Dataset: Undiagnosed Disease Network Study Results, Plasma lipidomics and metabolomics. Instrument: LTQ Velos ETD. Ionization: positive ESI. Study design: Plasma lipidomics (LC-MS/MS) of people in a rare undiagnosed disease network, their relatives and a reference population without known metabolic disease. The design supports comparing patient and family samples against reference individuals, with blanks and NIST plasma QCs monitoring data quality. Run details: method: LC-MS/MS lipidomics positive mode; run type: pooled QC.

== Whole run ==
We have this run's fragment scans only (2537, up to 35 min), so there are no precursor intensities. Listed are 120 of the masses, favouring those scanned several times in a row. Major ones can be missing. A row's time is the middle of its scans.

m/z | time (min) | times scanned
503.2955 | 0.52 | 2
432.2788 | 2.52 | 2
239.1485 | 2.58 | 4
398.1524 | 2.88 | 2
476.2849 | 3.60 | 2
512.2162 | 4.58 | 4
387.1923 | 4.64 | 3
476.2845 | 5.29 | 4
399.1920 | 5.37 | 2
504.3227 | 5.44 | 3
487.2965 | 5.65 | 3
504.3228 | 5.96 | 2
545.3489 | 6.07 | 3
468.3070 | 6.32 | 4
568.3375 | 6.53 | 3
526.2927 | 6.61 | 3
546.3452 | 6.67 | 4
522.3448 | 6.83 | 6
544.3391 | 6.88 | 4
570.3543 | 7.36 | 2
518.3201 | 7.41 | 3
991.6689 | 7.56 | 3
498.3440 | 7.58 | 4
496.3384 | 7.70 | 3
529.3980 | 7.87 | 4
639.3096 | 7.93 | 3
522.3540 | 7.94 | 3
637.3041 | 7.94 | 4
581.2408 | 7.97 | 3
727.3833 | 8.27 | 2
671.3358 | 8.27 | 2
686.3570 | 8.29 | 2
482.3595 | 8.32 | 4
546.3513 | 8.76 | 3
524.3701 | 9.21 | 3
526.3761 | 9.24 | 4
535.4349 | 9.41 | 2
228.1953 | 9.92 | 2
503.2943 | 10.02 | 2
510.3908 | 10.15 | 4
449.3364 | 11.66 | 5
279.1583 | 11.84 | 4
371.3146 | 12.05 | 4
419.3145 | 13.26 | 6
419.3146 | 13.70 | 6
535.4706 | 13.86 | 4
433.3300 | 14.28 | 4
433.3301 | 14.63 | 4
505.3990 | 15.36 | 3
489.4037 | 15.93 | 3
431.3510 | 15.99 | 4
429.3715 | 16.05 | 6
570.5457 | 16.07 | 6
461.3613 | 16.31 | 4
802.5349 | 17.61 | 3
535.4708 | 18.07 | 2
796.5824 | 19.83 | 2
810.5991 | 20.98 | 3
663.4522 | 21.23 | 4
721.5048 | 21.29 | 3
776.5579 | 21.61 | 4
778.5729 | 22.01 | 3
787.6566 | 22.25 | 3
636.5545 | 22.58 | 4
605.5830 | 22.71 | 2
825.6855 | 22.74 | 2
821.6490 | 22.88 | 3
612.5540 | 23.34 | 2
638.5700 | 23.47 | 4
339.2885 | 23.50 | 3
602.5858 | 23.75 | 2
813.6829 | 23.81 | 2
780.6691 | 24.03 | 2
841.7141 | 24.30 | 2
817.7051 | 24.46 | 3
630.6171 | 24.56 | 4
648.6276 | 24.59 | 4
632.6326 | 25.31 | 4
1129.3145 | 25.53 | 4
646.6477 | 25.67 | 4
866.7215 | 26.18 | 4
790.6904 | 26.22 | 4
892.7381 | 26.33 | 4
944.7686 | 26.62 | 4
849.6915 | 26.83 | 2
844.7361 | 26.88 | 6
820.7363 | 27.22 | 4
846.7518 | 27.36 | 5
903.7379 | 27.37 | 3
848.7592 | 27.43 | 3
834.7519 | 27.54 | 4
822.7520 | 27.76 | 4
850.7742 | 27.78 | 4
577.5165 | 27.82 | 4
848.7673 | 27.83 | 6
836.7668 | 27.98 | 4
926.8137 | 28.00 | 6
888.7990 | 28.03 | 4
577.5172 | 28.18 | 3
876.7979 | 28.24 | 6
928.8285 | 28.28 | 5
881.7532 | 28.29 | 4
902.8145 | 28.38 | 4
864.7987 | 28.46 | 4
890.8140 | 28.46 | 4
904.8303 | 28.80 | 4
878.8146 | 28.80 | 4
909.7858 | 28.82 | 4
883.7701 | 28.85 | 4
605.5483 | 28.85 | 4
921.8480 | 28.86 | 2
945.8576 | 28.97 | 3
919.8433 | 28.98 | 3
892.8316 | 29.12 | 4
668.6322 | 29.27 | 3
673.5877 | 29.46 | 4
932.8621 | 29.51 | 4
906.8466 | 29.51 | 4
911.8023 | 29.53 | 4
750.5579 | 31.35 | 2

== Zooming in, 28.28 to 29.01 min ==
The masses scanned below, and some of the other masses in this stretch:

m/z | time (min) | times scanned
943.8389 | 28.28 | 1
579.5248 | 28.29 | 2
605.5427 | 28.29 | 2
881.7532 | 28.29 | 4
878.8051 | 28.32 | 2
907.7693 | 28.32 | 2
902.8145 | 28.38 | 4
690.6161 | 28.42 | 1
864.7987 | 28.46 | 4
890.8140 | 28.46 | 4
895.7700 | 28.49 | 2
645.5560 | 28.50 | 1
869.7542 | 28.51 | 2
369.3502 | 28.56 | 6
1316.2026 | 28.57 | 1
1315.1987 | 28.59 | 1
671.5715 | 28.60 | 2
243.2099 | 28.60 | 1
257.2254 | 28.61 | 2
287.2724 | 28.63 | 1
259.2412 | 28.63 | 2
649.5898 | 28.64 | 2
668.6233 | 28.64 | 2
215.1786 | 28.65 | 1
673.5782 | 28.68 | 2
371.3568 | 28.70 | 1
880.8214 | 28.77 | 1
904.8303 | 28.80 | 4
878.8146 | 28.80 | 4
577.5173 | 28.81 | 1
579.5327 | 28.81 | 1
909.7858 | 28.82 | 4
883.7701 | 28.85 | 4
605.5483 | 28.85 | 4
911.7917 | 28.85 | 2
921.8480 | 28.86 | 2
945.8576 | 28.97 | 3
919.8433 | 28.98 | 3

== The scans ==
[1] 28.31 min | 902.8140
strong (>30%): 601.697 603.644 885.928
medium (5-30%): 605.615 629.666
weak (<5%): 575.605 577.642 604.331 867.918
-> Ion formula probably C57H108NO6+.

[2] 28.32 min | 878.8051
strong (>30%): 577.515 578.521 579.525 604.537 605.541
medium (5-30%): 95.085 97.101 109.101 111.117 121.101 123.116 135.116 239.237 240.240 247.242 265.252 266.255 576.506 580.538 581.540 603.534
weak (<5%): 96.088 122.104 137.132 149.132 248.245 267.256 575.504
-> Ion formula probably C55H106NO6+. What was isolated is the M+2 isotope of that ion.

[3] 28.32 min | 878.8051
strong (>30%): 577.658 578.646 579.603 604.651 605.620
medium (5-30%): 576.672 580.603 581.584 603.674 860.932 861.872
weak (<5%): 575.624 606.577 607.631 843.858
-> Ion formula probably C55H106NO6+. What was isolated is the M+2 isotope of that ion.

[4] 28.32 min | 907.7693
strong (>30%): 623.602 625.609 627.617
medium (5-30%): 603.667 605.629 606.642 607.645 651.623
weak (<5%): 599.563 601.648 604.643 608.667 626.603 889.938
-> The ion is C57H104NaO6+. A better scan would help confirm this.

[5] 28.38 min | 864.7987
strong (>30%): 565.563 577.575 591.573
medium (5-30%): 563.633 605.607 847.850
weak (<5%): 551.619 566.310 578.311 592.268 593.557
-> Ion formula probably C54H106NO6+. A better scan would help confirm this.

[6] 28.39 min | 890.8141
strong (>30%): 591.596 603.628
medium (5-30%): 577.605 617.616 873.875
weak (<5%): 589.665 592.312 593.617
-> The ion is C56H108NO6+. Estimated probability 0.97. Likely class: Glycerolipids. A better scan would help confirm this.

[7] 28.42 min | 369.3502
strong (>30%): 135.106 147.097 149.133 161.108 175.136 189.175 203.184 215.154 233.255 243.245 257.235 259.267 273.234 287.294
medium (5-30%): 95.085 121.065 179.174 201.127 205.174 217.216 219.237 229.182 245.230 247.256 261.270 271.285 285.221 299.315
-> Ion formula probably C27H45+. A better scan would help confirm this. Much of the strong signal is not assigned to this ion.

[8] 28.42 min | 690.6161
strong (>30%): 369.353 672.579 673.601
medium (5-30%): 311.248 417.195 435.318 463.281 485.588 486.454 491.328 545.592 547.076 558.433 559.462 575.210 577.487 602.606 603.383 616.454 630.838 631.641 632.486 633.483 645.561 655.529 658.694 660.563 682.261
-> Lipid: CE 20:4 (C47H76O2, [M+NH4]+). The chain is known only by its carbons and double bonds.
Fragment ions:
m/z 645.561 C45H73O2+ (loss of C2H7N)

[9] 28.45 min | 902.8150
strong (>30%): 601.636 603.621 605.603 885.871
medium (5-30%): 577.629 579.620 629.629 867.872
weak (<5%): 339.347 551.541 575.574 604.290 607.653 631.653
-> Ion formula probably C57H108NO6+.

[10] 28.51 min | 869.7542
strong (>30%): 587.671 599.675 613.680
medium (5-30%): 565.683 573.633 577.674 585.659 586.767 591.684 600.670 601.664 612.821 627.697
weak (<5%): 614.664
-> The ion is C54H102NaO6+. A better scan would help confirm this.

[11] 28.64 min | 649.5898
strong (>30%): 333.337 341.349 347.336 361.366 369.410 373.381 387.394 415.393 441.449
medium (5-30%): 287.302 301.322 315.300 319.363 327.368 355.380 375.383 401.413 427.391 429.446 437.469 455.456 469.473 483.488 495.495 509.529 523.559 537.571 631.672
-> Ion formula probably C45H77O2+. A better scan would help confirm this. Much of the strong signal is not assigned to this ion.

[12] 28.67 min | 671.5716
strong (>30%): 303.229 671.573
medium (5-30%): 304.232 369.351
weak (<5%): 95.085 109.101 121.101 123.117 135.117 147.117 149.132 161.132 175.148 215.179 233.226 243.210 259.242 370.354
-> Tentative: CE 18:2 (C45H76O2, [M+Na]+). The chain is known only by its carbons and double bonds.
Fragment ions:
m/z 671.573 C45H76NaO2+ (precursor)
m/z 369.351 C27H45+
m/z 303.229 C18H32NaO2+
m/z 259.242 C19H31+
m/z 161.132 C12H17+
m/z 121.101 C9H13+

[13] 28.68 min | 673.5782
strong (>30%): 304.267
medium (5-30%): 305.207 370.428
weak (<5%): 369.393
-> The ion is C45H76NaO2+. What was isolated is the M+2 isotope of that ion.

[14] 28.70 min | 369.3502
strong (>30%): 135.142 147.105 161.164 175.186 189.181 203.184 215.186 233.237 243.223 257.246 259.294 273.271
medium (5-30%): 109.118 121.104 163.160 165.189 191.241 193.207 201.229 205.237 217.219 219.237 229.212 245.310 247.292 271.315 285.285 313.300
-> Ion formula probably C27H45+. A better scan would help confirm this. Much of the strong signal is not assigned to this ion.

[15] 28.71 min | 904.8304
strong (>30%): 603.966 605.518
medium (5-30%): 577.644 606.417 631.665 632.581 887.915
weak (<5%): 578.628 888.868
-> Ion formula probably C57H110NO6+.

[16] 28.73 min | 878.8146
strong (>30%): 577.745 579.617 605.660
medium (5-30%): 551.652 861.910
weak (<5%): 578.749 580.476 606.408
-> Ion formula probably C55H108NO6+.

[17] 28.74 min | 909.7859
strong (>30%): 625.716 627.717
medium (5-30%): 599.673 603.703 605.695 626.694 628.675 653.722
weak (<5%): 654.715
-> The ion is C57H106NaO6+. A better scan would help confirm this.

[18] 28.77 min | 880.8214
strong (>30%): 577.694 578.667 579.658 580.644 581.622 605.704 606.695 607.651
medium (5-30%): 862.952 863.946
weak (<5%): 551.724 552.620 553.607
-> Ion formula probably C55H108NO6+. What was isolated is the M+2 isotope of that ion.

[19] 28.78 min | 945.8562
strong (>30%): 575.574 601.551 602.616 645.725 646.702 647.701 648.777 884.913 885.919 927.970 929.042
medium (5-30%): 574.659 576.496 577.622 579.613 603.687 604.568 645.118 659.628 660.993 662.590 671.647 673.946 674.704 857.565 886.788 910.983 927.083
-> Ion formula probably C59H113N2O6+. This ion alone may not settle the call.

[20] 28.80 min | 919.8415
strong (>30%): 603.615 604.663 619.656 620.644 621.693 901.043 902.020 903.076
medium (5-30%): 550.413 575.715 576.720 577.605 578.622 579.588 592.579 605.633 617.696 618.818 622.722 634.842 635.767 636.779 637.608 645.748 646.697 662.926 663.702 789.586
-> Ion formula probably C57H111N2O6+. This ion alone may not settle the call.

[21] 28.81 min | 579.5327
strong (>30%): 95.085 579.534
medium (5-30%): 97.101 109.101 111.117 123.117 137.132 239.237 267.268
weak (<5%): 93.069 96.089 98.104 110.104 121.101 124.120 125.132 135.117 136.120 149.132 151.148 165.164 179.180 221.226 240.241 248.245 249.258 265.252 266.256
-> Ion formula probably C37H71O4+.
Fragment ions:
m/z 579.534 C37H71O4+ (precursor)
m/z 267.268 C18H35O+
m/z 265.252 C18H33O+
m/z 249.258 C18H33+
m/z 239.237 C16H31O+
m/z 221.226 C16H29+
m/z 165.164 C12H21+
m/z 151.148 C11H19+
m/z 137.132 C10H17+
m/z 135.117 C10H15+
m/z 125.132 C9H17+
m/z 123.117 C9H15+
m/z 121.101 C9H13+
m/z 111.117 C8H15+
m/z 109.101 C8H13+
m/z 97.101 C7H13+
m/z 95.085 C7H11+

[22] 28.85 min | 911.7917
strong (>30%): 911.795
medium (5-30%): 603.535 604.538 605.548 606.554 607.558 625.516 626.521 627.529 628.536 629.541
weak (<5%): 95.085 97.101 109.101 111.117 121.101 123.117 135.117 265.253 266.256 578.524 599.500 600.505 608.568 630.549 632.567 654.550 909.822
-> The ion is C57H106NaO6+. Estimated probability 0.93. Likely class: Glycerolipids. What was isolated is the M+2 isotope of that ion.

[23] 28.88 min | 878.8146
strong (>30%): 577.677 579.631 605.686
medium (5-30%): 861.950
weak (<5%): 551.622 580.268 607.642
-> The ion is C55H108NO6+. A better scan would help confirm this.

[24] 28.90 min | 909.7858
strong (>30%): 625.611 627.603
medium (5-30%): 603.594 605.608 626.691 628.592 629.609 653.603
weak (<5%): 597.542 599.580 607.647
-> Ion C57H106NaO6+, likely [M+Na]+ of C57H106O6; structure open. Estimated probability 0.89. Likely class: Glycerolipids. A better scan would help confirm this.
Fragment ions:
m/z 627.603 C41H80NaO2+
m/z 625.611 C40H81O4+

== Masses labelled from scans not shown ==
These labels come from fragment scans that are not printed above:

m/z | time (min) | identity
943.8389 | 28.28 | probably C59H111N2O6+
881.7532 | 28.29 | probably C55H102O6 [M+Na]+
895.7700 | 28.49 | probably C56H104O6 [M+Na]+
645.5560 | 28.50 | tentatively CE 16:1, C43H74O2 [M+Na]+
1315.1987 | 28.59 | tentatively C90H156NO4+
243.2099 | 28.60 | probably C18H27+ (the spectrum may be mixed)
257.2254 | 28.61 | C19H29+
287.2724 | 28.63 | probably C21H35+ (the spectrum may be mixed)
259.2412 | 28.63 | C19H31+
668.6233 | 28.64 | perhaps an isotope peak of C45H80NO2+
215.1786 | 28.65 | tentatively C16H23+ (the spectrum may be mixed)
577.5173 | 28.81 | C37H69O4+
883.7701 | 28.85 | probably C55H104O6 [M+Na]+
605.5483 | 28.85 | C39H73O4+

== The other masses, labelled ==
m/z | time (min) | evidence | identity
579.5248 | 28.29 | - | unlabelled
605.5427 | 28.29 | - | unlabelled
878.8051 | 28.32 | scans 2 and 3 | perhaps an isotope peak of C55H106NO6+
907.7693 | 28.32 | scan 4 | probably C57H104NaO6+
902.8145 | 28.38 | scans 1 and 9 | tentatively C57H108NO6+
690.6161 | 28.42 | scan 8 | CE 20:4, C47H76O2 [M+NH4]+
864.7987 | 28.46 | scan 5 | tentatively C54H106NO6+
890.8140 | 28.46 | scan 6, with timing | probably [M+NH4]+ of the molecule that gives 895.7700 (C56H104O6)
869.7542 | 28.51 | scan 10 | probably C54H102NaO6+
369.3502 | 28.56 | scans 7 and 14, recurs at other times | tentatively C27H45+ (the spectrum may be mixed) (perhaps background, or a peak's tail)
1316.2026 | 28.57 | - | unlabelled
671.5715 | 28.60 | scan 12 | tentatively CE 18:2 or an isomer, C45H76O2 [M+Na]+
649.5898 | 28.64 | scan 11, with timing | probably [M+H]+ of the molecule that gives 671.5715 (tentatively CE 18:2 or an isomer)
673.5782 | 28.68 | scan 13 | perhaps an isotope peak of C45H76NaO2+
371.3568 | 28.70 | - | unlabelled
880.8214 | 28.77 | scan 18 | perhaps an isotope peak of C55H108NO6+
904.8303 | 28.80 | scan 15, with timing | probably [M+NH4]+ of the molecule that gives 909.7858 (C57H106O6)
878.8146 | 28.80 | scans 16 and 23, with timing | probably [M+NH4]+ of the molecule that gives 883.7701 (C55H104O6)
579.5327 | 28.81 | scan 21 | tentatively C37H71O4+
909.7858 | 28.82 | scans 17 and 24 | probably C57H106O6 [M+Na]+
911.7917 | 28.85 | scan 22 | perhaps an isotope peak of C57H106NaO6+
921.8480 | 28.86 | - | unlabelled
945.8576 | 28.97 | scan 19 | tentatively C59H113N2O6+
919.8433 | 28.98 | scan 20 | tentatively C57H111N2O6+

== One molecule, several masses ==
- At 28.49 min, 2 masses probably come from one molecule, C56H104O6: 895.7700 [M+Na]+ and 890.8140 [M+NH4]+.
- At 28.60 min, 2 masses probably come from one molecule, tentatively CE 18:2 or an isomer (C45H76O2): 671.5715 [M+Na]+ and 649.5898 [M+H]+.
- At 28.82 min, 2 masses probably come from one molecule, C57H106O6: 909.7858 [M+Na]+ and 904.8303 [M+NH4]+.
- At 28.85 min, 2 masses probably come from one molecule, C55H104O6: 883.7701 [M+Na]+ and 878.8146 [M+NH4]+.